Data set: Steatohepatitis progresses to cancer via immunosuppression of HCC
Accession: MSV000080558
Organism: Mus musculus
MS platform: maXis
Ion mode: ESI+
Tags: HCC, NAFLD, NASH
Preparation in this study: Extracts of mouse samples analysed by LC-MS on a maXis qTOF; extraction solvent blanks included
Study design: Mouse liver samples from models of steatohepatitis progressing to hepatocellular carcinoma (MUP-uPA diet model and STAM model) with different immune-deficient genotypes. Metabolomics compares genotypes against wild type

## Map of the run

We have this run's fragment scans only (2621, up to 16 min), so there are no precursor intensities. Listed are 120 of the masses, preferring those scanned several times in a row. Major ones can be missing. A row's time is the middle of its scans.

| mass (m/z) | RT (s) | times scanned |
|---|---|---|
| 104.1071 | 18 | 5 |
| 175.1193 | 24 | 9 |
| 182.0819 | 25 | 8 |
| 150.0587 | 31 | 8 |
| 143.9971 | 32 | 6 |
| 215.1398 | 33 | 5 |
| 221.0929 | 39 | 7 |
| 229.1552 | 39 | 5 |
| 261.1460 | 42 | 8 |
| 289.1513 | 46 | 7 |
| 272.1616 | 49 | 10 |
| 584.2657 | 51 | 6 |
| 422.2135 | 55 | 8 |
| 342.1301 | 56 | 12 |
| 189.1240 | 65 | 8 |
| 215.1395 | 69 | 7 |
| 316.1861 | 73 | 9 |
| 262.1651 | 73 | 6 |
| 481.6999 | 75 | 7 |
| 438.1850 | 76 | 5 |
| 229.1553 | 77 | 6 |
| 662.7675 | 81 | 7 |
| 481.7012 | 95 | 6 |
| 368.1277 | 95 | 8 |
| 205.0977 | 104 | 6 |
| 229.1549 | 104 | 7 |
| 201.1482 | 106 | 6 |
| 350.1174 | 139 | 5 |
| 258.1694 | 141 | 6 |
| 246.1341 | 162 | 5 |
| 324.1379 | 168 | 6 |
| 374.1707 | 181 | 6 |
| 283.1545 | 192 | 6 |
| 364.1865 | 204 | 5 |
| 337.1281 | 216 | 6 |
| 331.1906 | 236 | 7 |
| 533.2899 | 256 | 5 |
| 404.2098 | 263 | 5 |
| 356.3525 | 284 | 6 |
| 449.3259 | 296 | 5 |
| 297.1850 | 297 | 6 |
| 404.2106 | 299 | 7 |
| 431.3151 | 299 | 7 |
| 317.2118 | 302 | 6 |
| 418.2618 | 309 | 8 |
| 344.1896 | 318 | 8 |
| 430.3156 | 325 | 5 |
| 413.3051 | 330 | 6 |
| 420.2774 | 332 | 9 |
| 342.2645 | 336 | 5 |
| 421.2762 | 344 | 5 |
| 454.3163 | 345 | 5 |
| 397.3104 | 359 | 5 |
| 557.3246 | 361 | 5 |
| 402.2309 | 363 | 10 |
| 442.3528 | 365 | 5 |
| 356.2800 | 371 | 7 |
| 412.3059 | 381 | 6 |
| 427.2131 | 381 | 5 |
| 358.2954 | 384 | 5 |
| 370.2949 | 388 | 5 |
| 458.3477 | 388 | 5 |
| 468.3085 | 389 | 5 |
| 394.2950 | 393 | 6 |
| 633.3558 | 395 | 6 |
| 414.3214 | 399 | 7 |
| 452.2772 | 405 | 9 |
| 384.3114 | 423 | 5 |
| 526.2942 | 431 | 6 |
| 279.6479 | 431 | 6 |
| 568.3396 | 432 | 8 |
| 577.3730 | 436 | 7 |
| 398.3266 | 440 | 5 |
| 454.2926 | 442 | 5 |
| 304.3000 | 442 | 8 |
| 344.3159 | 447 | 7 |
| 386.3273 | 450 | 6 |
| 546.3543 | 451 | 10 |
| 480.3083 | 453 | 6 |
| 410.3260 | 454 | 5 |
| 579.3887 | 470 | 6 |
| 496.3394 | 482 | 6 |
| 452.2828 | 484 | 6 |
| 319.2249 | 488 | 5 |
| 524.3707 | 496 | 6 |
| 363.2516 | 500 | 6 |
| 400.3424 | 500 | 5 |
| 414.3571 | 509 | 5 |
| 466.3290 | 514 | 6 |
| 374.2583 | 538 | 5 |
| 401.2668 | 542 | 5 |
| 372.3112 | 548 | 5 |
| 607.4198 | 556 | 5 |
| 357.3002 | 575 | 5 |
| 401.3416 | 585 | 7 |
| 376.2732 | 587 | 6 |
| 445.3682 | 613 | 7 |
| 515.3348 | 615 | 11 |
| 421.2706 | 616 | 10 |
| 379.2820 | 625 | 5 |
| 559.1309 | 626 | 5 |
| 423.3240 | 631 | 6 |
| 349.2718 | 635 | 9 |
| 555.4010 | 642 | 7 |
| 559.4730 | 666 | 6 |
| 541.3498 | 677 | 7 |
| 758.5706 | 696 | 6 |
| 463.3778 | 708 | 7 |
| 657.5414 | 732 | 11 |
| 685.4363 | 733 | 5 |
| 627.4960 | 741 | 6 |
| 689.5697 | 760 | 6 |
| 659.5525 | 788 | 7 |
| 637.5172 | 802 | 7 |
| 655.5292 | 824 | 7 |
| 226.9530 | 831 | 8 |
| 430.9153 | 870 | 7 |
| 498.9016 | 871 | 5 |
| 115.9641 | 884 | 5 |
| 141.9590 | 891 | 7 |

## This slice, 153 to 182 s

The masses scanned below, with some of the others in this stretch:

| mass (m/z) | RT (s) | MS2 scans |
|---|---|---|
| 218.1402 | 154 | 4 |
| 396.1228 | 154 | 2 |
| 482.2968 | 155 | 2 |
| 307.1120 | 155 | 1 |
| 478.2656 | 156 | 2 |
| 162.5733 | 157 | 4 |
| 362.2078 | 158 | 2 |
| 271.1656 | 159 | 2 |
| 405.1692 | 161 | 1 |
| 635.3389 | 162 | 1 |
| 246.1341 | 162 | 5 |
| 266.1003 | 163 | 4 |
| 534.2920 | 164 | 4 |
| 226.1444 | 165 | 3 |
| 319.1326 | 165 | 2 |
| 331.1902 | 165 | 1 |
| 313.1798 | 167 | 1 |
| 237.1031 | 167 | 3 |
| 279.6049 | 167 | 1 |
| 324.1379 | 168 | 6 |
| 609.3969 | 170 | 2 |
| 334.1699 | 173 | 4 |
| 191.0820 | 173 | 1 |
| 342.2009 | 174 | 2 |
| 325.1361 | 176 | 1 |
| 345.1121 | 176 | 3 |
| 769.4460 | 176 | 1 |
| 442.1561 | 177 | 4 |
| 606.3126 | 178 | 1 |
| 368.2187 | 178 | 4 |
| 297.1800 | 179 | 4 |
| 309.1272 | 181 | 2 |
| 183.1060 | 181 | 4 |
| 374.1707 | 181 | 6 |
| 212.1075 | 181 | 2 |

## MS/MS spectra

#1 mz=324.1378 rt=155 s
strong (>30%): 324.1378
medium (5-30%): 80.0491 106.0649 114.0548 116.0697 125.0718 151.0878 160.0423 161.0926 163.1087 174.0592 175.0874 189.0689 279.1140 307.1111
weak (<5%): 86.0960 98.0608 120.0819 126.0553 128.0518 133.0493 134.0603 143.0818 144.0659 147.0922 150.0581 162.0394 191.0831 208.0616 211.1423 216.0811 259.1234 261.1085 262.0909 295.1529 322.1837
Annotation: [M+H]+ of C15H21N3O3S; a weak lead is CC1(C)SC(CNC(=O)C(N)c2ccccc2)NC1C(=O)O or something close to it. Estimated probability 0.51. Class: Carboxylic acids and derivatives.
Fragment ions:
80.0491 C5H6N+
86.0960 C5H12N+
98.0608 C5H8NO+
106.0649 C7H8N+
114.0548 C5H8NO2+
116.0697 C5H10NO2+
120.0819 C8H10N+
125.0718 C6H9N2O+
126.0553 C6H8NO2+
128.0518 C6H10NS+
134.0603 C8H8NO+
143.0818 C6H11N2O2+
144.0659 C6H10NO3+
147.0922 C9H11N2+
150.0581 C5H12NO2S+
151.0878 C8H11N2O+
160.0423 C6H10NO2S+
161.0926 C6H13N2O3+
163.1087 C6H15N2O3+
174.0592 C7H12NO2S+
175.0874 C10H11N2O+
189.0689 C7H13N2O2S+
211.1423 C11H19N2O2+
216.0811 C8H14N3O2S+
262.0909 C14H16NO2S+ (CH6N2O lost)
279.1140 C14H19N2O2S+ (CH3NO lost)
307.1111 C15H19N2O3S+ (NH3 lost)
324.1378 C15H22N3O3S+ precursor
Chance of each structure for C15H21N3O3S [M+H]+:
CC1(C)SC(CNC(=O)C(N)c2ccccc2)NC1C(=O)O 0.30
CC1(C)SC(C(N)C(=O)NCc2ccccc2)NC1C(=O)O 0.04
not listed 0.66

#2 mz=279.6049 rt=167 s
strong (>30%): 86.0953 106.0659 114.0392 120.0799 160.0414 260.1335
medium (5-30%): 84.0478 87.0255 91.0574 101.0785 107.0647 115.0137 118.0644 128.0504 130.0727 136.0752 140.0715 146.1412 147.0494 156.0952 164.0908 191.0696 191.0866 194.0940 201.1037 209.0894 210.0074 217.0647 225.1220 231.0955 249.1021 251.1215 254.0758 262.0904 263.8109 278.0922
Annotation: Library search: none. Formula: undetermined.

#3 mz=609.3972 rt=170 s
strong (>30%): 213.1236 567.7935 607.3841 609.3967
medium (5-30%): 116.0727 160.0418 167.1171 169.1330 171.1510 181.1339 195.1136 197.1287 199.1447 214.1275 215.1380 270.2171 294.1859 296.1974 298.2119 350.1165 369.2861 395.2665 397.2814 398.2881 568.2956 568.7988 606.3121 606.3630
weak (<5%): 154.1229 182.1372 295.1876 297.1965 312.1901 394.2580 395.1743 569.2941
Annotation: C30H53N6O7+; most likely C30H52N6O7 as [M+H]+. No structure assigned. Estimated probability 0.77.
Fragment ions:
154.1229 C9H16NO+
167.1171 C9H15N2O+
169.1330 C9H17N2O+
181.1339 C10H17N2O+
195.1136 C10H15N2O2+
197.1287 C10H17N2O2+
199.1447 C10H19N2O2+
213.1236 C10H17N2O3+
215.1380 C10H19N2O3+
270.2171 C14H28N3O2+
294.1859 C20H24NO+
297.1965 C19H25N2O+
298.2119 C15H28N3O3+
395.2665 C20H35N4O4+
609.3967 C30H53N6O7+ precursor

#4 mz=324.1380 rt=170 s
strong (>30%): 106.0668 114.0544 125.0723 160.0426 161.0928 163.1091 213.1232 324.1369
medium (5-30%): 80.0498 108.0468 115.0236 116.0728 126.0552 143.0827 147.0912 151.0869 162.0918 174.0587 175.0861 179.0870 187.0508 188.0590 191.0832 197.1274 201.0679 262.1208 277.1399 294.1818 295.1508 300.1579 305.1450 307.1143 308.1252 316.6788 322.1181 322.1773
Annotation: [M+H]+ of C15H21N3O3S; a weak lead is CC1(C)SC(CNC(=O)C(N)c2ccccc2)NC1C(=O)O or something close to it. Estimated probability 0.50. Class: Carboxylic acids and derivatives. This scan alone may not settle the call.
Fragment ions:
80.0498 C5H6N+
106.0668 C4H12NS+
108.0468 C3H10NOS+
114.0544 C5H8NO2+
125.0723 C6H9N2O+
126.0552 C6H8NO2+
143.0827 C6H11N2O2+
147.0912 C9H11N2+
151.0869 C8H11N2O+
160.0426 C6H10NO2S+
161.0928 C6H13N2O3+
162.0918 C10H12NO+
163.1091 C6H15N2O3+
174.0587 C7H12NO2S+
175.0861 C10H11N2O+
187.0508 C10H7N2O2+
197.1274 C10H17N2O2+
201.0679 C8H13N2O2S+
213.1232 C10H17N2O3+
324.1369 C15H22N3O3S+ precursor
Chance of each structure for C15H21N3O3S [M+H]+:
CC1(C)SC(CNC(=O)C(N)c2ccccc2)NC1C(=O)O 0.30
CC1(C)SC(C(N)C(=O)NCc2ccccc2)NC1C(=O)O 0.03
not listed 0.67

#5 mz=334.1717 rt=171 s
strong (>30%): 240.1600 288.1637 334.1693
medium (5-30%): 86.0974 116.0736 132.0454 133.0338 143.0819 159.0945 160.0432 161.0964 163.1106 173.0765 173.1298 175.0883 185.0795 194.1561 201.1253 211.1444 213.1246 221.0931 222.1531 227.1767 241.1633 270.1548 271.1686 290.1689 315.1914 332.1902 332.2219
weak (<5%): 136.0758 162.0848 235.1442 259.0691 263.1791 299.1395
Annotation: C15H28NO5S+; most likely C15H27NO5S as [M+H]+. No structure assigned. This scan alone may not settle the call. Estimated probability 0.75.
Fragment ions:
86.0974 C5H12N+
132.0454 C8H6NO+
136.0758 C8H10NO+
160.0432 C6H10NO2S+
161.0964 C11H13O+
163.1106 C11H15O+
185.0795 C9H13O4+
201.1253 C14H17O+
222.1531 C10H24NO2S+
240.1600 C13H22NO3+ (C2H6O2S lost)
270.1548 C14H24NO2S+ (CH2O2 + H2O lost)
288.1637 C14H26NO3S+ (CH2O2 lost)
334.1693 C15H28NO5S+ precursor
Chance of each structure for C15H27NO5S [M+H]+:
CSCCC(NC(=O)CCCCCCCCC(=O)O)C(=O)O (in silico) 0.12
not listed 0.88

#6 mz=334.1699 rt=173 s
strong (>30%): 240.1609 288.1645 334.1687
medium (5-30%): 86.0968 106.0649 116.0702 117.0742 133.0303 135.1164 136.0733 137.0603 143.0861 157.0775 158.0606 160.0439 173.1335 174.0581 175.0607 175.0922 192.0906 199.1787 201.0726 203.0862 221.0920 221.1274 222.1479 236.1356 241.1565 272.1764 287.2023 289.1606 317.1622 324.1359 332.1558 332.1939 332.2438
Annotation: C15H28NO5S+; most likely C15H27NO5S as [M+H]+. No structure assigned. This scan alone may not settle the call. Estimated probability 0.88.
Fragment ions:
86.0968 C5H12N+
106.0649 C7H8N+
116.0702 C5H10NO2+
133.0303 C5H9O2S+
135.1164 C10H15+
137.0603 C8H9O2+
143.0861 C11H11+
158.0606 C10H8NO+
160.0439 C6H10NO2S+
173.1335 C13H17+
174.0581 C7H12NO2S+
175.0607 C7H11O5+
201.0726 C13H13S+
222.1479 C13H20NO2+
240.1609 C13H22NO3+ (C2H6O2S lost)
288.1645 C14H26NO3S+ (CH2O2 lost)
334.1687 C15H28NO5S+ precursor
Chance of each structure for C15H27NO5S [M+H]+:
CSCCC(NC(=O)CCCCCCCCC(=O)O)C(=O)O (in silico) 0.13
not listed 0.87

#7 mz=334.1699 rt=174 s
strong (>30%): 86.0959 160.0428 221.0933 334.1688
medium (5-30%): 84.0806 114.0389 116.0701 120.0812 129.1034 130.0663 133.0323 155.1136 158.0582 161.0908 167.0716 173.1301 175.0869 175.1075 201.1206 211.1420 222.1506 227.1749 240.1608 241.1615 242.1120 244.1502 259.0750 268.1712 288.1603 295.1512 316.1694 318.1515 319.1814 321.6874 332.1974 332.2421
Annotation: The ion is C15H28NO5S+. This scan alone may not settle the call.

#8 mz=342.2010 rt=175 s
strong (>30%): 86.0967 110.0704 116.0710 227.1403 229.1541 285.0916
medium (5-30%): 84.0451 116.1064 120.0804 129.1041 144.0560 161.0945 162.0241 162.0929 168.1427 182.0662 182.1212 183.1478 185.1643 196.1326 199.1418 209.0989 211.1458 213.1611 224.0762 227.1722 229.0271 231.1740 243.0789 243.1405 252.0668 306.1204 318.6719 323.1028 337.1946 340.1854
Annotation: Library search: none. Formula: undetermined. Fragments with one fitting formula: 116.0710 C5H10NO2+, 86.0967 C5H12N+, 84.0451 C4H6NO+. Possible markers: 86.0967 (leucine or isoleucine immonium), 84.0451 (glutamate or glutamine fragment).

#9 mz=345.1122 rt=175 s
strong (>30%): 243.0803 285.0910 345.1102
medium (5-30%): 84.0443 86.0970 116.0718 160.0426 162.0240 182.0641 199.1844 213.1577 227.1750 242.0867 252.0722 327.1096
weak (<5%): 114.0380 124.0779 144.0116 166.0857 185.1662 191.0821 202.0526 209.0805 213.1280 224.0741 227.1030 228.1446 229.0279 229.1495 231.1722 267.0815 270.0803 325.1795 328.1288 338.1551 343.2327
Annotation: Tentative composition C14H21N2O6S+. Estimated probability 0.56.
Fragment ions:
84.0443 C4H6NO+
86.0970 C5H12N+
114.0380 C5H8NS+
116.0718 C5H10NO2+
144.0116 C5H6NO2S+
160.0426 C6H10NO2S+
166.0857 C9H12NO2+
191.0821 C10H11N2O2+
202.0526 C8H12NO3S+
209.0805 C11H13O4+
213.1577 C11H21N2O2+
224.0741 C11H14NO2S+
227.1030 C10H15N2O4+
229.0279 C8H9N2O4S+
242.0867 C11H16NO3S+
243.0803 C10H15N2O3S+
267.0815 C12H15N2O3S+ (C2H6O3 lost)
270.0803 C12H16NO4S+ (C2H5NO2 lost)
285.0910 C12H17N2O4S+ (C2H4O2 lost)
345.1102 C14H21N2O6S+ precursor

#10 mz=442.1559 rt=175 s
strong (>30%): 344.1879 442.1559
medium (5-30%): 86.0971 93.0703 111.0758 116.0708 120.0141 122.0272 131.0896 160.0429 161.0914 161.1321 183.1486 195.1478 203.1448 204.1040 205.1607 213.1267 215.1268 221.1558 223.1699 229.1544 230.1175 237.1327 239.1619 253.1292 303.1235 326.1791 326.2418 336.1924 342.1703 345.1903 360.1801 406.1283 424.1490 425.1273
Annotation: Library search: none. Formula: undetermined. Neutral losses: NH3 to 425.1273. Fragments with one fitting formula: 116.0708 C5H10NO2+, 93.0703 C7H9+, 86.0971 C5H12N+. Possible markers: 86.0971 (leucine or isoleucine immonium).

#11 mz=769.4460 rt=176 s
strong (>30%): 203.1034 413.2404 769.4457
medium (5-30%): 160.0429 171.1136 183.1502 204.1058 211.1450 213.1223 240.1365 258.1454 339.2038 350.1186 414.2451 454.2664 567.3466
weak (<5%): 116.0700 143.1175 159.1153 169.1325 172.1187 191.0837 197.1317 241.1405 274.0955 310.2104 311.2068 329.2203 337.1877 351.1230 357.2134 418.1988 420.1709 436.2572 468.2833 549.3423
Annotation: Tentative composition C35H61N8O11+. Estimated probability 0.69.
Fragment ions:
116.0700 C5H10NO2+
143.1175 C7H15N2O+
159.1153 C12H15+
169.1325 C9H17N2O+
171.1136 C8H15N2O2+
183.1502 C10H19N2O+
191.0837 C15H11+
197.1317 C15H17+
211.1450 C11H19N2O2+
769.4457 C35H61N8O11+ precursor

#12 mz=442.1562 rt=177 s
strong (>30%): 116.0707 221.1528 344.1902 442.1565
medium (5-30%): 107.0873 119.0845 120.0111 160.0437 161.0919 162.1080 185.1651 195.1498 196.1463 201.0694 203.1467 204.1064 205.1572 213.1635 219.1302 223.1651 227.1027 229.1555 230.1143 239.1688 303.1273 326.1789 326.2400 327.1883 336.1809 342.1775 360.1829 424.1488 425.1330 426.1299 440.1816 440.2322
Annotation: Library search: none. Candidate ion formulas, none certain: C20H29ClN3O4S+, score 0.14; C24H25N3NaO2S+, score 0.14. Fragments with one fitting formula: 116.0707 C5H10NO2+.

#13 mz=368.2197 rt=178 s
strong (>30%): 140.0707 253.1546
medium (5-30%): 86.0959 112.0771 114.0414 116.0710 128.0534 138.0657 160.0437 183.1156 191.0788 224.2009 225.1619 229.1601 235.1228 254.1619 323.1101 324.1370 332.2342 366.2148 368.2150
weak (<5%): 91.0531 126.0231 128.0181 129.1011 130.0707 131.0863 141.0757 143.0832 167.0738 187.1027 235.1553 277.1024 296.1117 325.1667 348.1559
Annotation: C18H30N3O5+; most likely C18H29N3O5 as [M+H]+. No structure assigned. This scan alone may not settle the call. Estimated probability 0.72.
Fragment ions:
86.0959 C5H12N+
91.0531 C7H7+
112.0771 C6H10NO+
116.0710 C5H10NO2+
129.1011 C6H13N2O+
131.0863 C10H11+
138.0657 C6H8N3O+
140.0707 C7H10NO2+
183.1156 C14H15+
224.2009 C14H26NO+
229.1601 C16H21O+
235.1228 C16H15N2+
235.1553 C11H23O5+
253.1546 C13H21N2O3+
368.2150 C18H30N3O5+ precursor
Chance of each structure for C18H29N3O5 [M+H]+:
CCC(C)C(NC(=O)C1CCCN1C(C)=O)C(=O)N1CCCC1C(=O)O (in silico) 0.06
CC(=O)N1CCCC1C(=O)NC(CC(C)C)C(=O)N1CCCC1C(=O)O (in silico) 0.04
not listed 0.90

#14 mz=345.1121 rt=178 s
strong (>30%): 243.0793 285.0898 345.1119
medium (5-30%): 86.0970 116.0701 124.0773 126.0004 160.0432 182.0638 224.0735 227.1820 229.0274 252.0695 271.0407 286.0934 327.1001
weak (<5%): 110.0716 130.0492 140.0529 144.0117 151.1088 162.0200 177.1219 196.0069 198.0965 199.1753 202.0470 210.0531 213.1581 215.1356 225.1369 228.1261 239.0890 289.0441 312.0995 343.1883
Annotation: Tentative composition C14H21N2O6S+. Estimated probability 0.56.
Fragment ions:
86.0970 C5H12N+
116.0701 C5H10NO2+
126.0004 C5H4NOS+
130.0492 C5H8NO3+
140.0529 C7H10NS+
144.0117 C5H6NO2S+
151.1088 C5H15N2O3+
160.0432 C6H10NO2S+
177.1219 C7H17N2O3+
196.0069 C8H6NO3S+
210.0531 C13H8NO2+
213.1581 C11H21N2O2+
224.0735 C11H14NO2S+
229.0274 C8H9N2O4S+
239.0890 C12H15O5+
243.0793 C10H15N2O3S+
252.0695 C12H14NO3S+ (C2H7NO3 lost)
271.0407 C10H11N2O5S+ (C4H10O lost)
285.0898 C12H17N2O4S+ (C2H4O2 lost)
327.1001 C14H19N2O5S+ (H2O lost)
345.1119 C14H21N2O6S+ precursor

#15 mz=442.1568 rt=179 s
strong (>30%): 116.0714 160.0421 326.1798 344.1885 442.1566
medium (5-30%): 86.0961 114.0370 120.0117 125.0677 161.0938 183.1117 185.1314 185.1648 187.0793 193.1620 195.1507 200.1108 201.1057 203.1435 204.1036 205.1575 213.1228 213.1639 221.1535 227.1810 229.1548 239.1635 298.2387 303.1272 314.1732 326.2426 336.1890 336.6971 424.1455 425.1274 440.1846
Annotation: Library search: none. Candidate ion formulas, none certain: C20H29ClN3O4S+, score 0.14. Neutral losses: NH3 to 425.1274, H2O to 424.1455. Fragments with one fitting formula: 116.0714 C5H10NO2+, 86.0961 C5H12N+. Possible markers: 86.0961 (leucine or isoleucine immonium).

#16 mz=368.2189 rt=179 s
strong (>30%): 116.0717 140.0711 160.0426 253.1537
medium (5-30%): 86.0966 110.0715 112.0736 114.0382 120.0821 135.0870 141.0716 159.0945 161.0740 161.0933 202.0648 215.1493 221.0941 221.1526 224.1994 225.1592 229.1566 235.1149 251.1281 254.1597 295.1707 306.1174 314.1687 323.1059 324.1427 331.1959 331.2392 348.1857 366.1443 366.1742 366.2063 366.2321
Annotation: Tentative composition C18H30N3O5+. Estimated probability 0.56.
Fragment ions:
86.0966 C5H12N+
110.0715 C5H8N3+
116.0717 C5H10NO2+
120.0821 C8H10N+
140.0711 C7H10NO2+
161.0933 C6H13N2O3+
202.0648 C15H8N+
221.1526 C14H21O2+
224.1994 C14H26NO+
225.1592 C12H21N2O2+
251.1281 C14H19O4+
253.1537 C13H21N2O3+
314.1687 C14H24N3O5+ (C4H6 lost)
Chance of each structure for C18H29N3O5 [M+H]+:
CCC(C)C(NC(=O)C1CCCN1C(C)=O)C(=O)N1CCCC1C(=O)O (in silico) 0.08
CC(=O)N1CCCC1C(=O)NC(CC(C)C)C(=O)N1CCCC1C(=O)O (in silico) 0.04
not listed 0.88

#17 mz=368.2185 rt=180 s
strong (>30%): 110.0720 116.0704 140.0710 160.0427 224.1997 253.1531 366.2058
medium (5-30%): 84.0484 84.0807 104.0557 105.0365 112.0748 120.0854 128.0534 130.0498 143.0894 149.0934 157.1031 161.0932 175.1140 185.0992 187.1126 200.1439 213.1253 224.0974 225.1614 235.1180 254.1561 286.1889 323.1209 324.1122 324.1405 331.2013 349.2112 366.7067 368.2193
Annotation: C18H30N3O5+; most likely C18H29N3O5 as [M+H]+. No structure assigned. This scan alone may not settle the call. Estimated probability 0.73.
Fragment ions:
84.0807 C5H10N+
110.0720 C5H8N3+
112.0748 C6H10NO+
116.0704 C5H10NO2+
130.0498 C5H8NO3+
140.0710 C7H10NO2+
149.0934 C5H13N2O3+
161.0932 C6H13N2O3+
187.1126 C13H15O+
200.1439 C14H18N+
224.1997 C14H26NO+
253.1531 C13H21N2O3+
368.2193 C18H30N3O5+ precursor
Chance of each structure for C18H29N3O5 [M+H]+:
CCC(C)C(NC(=O)C1CCCN1C(C)=O)C(=O)N1CCCC1C(=O)O (in silico) 0.06
CC(=O)N1CCCC1C(=O)NC(CC(C)C)C(=O)N1CCCC1C(=O)O (in silico) 0.04
not listed 0.90

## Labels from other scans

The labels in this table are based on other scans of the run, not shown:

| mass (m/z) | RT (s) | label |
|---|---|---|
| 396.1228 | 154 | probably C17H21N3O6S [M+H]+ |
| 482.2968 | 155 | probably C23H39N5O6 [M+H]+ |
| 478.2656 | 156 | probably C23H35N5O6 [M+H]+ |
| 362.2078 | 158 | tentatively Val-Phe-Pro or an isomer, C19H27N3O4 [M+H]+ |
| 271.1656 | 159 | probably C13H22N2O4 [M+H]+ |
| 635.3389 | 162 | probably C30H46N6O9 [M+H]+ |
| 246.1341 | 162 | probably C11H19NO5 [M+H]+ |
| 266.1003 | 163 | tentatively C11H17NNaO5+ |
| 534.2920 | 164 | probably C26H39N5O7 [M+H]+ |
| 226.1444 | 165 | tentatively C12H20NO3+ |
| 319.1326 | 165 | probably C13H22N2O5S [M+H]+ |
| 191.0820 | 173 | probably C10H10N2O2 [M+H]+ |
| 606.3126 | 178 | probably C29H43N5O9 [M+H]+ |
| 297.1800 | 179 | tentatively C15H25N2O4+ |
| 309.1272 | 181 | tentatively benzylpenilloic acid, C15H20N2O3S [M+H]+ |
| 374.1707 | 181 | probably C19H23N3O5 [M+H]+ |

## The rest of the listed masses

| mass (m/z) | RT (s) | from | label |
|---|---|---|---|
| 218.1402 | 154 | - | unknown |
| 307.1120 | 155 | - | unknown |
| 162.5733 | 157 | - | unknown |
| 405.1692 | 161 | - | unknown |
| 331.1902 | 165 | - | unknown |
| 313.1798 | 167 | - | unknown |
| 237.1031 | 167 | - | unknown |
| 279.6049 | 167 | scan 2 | unknown |
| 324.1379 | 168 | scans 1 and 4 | tentatively CC1(C)SC(CNC(=O)C(N)c2ccccc2)NC1C(=O)O or an isomer, C15H21N3O3S [M+H]+ |
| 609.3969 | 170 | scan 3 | probably C30H52N6O7 [M+H]+ |
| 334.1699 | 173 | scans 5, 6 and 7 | probably C15H27NO5S [M+H]+ |
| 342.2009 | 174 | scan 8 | unknown |
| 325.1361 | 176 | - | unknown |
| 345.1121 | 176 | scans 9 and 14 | tentatively C14H21N2O6S+ |
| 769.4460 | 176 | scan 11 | tentatively C35H61N8O11+ |
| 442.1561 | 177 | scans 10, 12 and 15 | unknown |
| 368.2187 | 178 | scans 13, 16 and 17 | probably C18H29N3O5 [M+H]+ |
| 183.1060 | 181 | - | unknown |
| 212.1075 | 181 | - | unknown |